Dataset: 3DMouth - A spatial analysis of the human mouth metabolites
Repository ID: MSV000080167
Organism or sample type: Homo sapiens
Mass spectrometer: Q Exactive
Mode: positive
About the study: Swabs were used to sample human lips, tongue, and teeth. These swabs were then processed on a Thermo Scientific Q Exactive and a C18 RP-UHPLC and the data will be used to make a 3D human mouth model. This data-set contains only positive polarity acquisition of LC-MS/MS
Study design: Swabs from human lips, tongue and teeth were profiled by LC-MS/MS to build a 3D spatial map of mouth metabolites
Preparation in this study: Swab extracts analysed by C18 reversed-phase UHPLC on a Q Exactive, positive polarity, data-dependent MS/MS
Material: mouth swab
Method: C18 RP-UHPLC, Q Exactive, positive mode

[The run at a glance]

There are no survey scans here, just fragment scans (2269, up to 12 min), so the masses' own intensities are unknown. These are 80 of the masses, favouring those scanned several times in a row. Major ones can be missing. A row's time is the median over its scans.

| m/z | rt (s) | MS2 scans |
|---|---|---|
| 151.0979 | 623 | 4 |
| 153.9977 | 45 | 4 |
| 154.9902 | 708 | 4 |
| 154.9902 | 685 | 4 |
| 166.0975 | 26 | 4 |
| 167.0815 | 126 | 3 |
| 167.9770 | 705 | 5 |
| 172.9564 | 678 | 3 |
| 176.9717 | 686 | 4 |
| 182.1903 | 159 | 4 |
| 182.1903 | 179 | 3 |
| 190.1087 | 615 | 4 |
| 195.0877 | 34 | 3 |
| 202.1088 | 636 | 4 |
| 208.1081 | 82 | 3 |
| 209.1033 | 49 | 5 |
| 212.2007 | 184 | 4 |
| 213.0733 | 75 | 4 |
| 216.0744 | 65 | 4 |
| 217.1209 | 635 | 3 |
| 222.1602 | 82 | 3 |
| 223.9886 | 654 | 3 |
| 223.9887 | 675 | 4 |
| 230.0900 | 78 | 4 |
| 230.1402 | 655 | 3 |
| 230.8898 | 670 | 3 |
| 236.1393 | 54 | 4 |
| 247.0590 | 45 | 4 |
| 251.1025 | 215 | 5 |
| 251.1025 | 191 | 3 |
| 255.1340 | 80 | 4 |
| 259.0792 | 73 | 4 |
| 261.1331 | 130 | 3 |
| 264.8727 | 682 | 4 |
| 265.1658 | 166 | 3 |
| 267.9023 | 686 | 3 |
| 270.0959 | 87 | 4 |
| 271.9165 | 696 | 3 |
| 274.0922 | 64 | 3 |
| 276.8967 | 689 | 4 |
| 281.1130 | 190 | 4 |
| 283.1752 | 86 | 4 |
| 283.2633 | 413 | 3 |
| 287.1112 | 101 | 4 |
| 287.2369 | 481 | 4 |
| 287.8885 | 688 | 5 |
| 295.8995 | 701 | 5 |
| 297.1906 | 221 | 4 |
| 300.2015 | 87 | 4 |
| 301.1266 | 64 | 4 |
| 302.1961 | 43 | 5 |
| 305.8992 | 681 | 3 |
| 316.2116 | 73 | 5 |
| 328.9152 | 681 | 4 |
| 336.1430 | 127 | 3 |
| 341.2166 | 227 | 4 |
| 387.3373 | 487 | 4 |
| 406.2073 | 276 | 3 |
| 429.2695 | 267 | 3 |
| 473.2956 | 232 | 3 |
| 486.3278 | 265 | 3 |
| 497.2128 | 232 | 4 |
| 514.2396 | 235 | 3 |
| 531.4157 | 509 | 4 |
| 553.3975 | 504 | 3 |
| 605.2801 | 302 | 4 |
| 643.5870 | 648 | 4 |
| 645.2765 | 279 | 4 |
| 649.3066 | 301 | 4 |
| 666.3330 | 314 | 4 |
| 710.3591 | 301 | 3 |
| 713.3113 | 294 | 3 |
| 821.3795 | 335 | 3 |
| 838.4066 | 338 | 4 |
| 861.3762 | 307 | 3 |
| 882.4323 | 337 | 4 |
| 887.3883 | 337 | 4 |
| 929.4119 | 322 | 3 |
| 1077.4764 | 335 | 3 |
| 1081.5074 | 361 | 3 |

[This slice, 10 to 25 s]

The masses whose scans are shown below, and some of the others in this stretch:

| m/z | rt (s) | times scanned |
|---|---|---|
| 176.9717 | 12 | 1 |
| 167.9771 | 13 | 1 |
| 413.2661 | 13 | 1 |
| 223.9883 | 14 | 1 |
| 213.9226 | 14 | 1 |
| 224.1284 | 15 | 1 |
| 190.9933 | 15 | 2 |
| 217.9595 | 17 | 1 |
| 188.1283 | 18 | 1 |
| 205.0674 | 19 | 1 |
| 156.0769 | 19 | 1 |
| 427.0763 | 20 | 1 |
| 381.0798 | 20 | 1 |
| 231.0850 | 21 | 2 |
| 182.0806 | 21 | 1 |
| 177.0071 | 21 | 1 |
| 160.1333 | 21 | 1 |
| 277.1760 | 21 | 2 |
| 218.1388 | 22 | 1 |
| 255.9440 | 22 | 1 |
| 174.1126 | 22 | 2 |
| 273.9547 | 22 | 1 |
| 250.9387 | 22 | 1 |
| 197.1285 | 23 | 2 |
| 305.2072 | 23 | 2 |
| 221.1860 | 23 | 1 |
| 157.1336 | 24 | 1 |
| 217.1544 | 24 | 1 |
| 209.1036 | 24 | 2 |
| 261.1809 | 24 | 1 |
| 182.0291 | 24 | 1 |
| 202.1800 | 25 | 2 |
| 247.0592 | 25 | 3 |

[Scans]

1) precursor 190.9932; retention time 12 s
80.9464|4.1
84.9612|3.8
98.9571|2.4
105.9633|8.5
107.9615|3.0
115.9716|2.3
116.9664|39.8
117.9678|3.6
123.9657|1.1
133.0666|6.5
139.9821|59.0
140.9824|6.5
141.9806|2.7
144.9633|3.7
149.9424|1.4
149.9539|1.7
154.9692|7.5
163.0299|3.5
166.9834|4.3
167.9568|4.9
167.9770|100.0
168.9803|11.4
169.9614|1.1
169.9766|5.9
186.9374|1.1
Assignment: Reads as inorganic or metal-containing ion.

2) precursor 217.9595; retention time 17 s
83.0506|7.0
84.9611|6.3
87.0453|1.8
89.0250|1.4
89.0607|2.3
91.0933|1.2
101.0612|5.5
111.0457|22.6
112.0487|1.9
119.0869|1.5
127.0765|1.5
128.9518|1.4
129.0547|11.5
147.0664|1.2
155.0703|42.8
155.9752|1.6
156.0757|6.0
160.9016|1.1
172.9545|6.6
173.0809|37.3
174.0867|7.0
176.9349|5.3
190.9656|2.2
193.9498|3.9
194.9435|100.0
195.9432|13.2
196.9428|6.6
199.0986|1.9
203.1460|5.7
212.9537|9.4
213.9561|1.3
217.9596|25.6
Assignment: Reads as inorganic or metal-containing ion. A better scan would help confirm this.

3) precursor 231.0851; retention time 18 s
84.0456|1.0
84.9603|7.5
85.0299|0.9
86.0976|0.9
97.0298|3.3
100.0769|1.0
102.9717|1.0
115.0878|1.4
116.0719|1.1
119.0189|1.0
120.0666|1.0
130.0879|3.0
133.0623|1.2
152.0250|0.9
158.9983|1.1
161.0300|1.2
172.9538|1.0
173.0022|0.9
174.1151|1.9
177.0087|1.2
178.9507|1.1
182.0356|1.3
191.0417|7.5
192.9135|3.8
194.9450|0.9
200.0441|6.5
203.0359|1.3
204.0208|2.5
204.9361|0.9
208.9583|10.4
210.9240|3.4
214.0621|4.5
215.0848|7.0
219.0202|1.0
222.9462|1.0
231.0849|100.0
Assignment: Ion formula probably C9H12N4NaO2+. This ion alone may not settle the call.

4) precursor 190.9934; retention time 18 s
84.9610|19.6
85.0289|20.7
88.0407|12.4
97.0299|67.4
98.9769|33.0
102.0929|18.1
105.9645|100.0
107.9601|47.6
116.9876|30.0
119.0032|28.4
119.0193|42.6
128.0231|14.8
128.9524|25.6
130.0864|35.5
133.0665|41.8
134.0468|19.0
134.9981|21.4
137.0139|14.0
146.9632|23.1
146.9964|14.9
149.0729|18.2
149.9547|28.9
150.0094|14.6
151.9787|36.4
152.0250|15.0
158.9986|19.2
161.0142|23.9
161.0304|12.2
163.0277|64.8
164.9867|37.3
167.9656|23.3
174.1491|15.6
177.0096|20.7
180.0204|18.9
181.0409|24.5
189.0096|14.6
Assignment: Reads as inorganic or metal-containing ion. A better scan would help confirm this.

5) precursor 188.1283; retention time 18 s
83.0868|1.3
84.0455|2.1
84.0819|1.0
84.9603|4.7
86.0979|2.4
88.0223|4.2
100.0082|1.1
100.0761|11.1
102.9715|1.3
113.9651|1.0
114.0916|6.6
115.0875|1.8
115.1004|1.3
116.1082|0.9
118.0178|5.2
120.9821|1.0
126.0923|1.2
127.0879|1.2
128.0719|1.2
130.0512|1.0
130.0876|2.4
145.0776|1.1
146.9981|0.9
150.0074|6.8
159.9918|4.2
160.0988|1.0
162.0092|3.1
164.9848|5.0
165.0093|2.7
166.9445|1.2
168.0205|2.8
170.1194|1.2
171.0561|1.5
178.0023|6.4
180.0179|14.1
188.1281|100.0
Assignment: Composition C9H18NO3+; not identified further. A better scan would help confirm this.

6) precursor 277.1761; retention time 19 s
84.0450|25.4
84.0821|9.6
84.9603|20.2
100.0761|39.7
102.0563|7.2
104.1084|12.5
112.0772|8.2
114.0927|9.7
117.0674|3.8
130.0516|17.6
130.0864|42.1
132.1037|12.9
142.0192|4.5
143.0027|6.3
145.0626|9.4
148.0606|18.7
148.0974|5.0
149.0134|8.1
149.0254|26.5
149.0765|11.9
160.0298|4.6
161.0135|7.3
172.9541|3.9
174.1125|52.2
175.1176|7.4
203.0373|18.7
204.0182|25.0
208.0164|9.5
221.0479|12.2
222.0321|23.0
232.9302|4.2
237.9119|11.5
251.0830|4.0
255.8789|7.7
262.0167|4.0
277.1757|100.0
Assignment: Composition C12H25N2O5+; not identified further. A better scan would help confirm this.

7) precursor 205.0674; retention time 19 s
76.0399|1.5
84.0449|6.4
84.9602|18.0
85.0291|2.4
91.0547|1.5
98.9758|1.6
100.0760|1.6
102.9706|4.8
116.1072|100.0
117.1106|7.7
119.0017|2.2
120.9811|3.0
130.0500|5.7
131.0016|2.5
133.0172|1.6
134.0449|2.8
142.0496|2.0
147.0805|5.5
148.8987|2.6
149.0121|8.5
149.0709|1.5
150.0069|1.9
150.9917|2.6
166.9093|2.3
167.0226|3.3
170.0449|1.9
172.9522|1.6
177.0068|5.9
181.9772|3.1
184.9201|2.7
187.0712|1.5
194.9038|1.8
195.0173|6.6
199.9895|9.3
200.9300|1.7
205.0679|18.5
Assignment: Ion formula probably C6H14NaO6+. A better scan would help confirm this. Much of the strong signal is not assigned to this ion.

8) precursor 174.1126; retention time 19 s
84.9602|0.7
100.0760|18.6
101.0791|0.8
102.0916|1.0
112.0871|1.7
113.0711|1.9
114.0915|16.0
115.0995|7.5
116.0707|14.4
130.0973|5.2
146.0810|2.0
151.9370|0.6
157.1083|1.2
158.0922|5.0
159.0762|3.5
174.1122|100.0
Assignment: Ion C8H16NO3+, likely [M+H]+ of C8H15NO3; structure open.
Annotated peaks:
  100.0760 = C5H10NO+ (C3H6O2 lost)
  102.0916 = C5H12NO+ (C3H4O2 lost)
  114.0915 = C6H12NO+ (C2H4O2 lost)
  116.0707 = C5H10NO2+ (C3H6O lost)
  146.0810 = C6H12NO3+ (C2H4 lost)
  174.1122 = C8H16NO3+ (precursor)

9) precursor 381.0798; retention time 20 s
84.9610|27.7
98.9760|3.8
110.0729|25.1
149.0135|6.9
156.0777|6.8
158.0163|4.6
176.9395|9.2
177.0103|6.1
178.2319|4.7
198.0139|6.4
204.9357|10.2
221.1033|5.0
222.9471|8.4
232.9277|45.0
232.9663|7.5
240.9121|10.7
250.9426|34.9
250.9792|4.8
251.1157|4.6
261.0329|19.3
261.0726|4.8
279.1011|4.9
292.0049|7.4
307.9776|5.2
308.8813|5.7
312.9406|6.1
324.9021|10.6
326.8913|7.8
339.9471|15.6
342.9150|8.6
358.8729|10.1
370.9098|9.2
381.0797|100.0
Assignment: Reads as inorganic or metal-containing ion.

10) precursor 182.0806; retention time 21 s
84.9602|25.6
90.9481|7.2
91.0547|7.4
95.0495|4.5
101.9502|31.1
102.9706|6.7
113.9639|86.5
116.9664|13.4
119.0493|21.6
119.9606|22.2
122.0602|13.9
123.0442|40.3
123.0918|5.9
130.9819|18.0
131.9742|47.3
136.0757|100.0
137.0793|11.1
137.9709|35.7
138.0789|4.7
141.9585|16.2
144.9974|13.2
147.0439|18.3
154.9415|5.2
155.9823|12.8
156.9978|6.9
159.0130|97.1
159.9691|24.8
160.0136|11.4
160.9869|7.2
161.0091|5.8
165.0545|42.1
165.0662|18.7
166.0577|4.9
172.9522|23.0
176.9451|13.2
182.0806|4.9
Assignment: Tentatively Tyrosine, NC(Cc1ccc(O)cc1)C(=O)O (C9H11NO3, [M+H]+). Much of the strong signal is not assigned to this ion.

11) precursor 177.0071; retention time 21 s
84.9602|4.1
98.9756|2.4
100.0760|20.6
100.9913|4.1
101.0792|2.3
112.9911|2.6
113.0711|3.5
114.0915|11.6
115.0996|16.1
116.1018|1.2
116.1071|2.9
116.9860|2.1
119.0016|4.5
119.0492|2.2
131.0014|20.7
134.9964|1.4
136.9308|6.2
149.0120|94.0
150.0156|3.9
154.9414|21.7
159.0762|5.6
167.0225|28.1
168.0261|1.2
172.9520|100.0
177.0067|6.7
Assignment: Reads as metal adduct ion. A better scan would help confirm this.

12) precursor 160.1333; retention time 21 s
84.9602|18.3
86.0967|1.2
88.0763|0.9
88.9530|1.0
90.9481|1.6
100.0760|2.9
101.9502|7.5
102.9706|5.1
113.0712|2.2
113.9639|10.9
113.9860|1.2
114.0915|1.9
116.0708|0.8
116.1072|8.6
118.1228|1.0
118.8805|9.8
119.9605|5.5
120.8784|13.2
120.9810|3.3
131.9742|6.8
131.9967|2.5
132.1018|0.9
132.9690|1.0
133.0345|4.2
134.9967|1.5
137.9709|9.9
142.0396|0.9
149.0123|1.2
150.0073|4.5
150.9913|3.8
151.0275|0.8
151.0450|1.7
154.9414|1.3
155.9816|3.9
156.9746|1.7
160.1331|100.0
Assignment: Ion formula probably C8H18NO2+.

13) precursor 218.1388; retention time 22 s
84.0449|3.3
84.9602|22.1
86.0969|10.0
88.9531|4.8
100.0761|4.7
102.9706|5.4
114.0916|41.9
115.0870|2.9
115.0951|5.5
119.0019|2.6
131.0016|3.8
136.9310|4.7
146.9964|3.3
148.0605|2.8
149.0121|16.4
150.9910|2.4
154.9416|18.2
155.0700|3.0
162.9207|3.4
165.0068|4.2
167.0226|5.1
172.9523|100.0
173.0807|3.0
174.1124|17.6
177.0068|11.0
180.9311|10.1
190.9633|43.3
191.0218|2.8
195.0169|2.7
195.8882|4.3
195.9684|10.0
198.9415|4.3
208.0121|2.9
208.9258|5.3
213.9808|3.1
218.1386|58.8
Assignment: Ion formula probably C10H20NO4+. Much of the strong signal is not assigned to this ion.

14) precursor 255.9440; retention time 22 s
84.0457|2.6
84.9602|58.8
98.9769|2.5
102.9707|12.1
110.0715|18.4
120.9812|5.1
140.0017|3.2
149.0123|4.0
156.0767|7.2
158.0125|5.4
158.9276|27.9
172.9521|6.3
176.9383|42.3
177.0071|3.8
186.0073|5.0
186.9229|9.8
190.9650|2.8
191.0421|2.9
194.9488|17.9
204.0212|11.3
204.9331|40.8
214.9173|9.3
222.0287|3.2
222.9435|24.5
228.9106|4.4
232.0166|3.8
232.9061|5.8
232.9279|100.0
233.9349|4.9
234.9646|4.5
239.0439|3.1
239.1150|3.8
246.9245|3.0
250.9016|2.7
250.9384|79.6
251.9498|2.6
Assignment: Reads as inorganic or metal-containing ion.

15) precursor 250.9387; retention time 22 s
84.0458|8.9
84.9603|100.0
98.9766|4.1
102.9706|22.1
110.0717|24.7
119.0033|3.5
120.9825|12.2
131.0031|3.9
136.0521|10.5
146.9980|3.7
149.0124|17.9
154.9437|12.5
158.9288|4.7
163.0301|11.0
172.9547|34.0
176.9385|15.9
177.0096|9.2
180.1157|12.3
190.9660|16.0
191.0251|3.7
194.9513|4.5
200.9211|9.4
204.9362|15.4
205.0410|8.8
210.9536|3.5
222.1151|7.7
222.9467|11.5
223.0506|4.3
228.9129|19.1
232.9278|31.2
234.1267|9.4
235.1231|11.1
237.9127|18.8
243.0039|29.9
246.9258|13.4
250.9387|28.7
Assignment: Reads as inorganic or metal-containing ion.

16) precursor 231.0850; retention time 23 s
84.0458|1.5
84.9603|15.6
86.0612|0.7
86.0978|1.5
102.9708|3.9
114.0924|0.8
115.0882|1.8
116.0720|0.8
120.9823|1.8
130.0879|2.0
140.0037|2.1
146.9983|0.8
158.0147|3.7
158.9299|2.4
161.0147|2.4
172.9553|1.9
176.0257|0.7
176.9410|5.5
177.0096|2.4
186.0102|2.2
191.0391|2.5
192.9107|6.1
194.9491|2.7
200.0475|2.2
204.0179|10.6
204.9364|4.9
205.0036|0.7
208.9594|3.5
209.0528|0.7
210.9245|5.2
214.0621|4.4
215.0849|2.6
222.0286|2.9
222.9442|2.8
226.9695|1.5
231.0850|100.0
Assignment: Composition C9H12N4NaO2+; not identified further. This ion alone may not settle the call.

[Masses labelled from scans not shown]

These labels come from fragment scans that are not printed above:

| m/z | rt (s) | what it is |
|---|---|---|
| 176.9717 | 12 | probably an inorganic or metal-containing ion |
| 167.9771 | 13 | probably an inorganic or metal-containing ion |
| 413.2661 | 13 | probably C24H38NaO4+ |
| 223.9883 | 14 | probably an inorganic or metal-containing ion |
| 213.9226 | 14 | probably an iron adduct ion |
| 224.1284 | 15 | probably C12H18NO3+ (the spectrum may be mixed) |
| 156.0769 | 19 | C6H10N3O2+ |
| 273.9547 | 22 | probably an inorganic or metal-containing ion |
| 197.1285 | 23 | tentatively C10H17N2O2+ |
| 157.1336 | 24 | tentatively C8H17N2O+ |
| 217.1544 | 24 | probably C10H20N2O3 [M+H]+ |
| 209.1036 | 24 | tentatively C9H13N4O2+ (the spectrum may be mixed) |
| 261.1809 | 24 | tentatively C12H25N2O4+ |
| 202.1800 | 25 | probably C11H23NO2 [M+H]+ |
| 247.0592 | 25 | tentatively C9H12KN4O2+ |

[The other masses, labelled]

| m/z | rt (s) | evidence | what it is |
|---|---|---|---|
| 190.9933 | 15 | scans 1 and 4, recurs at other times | probably an inorganic or metal-containing ion (perhaps background, or a peak's tail) |
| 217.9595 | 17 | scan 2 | probably an inorganic or metal-containing ion |
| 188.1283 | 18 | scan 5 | probably C9H18NO3+ |
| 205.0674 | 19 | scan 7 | tentatively C6H14NaO6+ (the spectrum may be mixed) |
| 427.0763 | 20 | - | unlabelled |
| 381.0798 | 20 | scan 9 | probably an inorganic or metal-containing ion |
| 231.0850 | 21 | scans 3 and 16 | tentatively C9H12N4NaO2+ |
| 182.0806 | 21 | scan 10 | tentatively Tyrosine, C9H11NO3 [M+H]+ (the spectrum may be mixed) |
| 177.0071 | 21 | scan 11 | probably a metal adduct ion |
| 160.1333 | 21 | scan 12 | tentatively C8H18NO2+ |
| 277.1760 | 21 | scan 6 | probably C12H25N2O5+ |
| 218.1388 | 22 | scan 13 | tentatively C10H20NO4+ (the spectrum may be mixed) |
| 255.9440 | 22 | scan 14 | probably an inorganic or metal-containing ion |
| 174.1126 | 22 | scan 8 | probably C8H15NO3 [M+H]+ |
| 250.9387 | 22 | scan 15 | probably an inorganic or metal-containing ion |
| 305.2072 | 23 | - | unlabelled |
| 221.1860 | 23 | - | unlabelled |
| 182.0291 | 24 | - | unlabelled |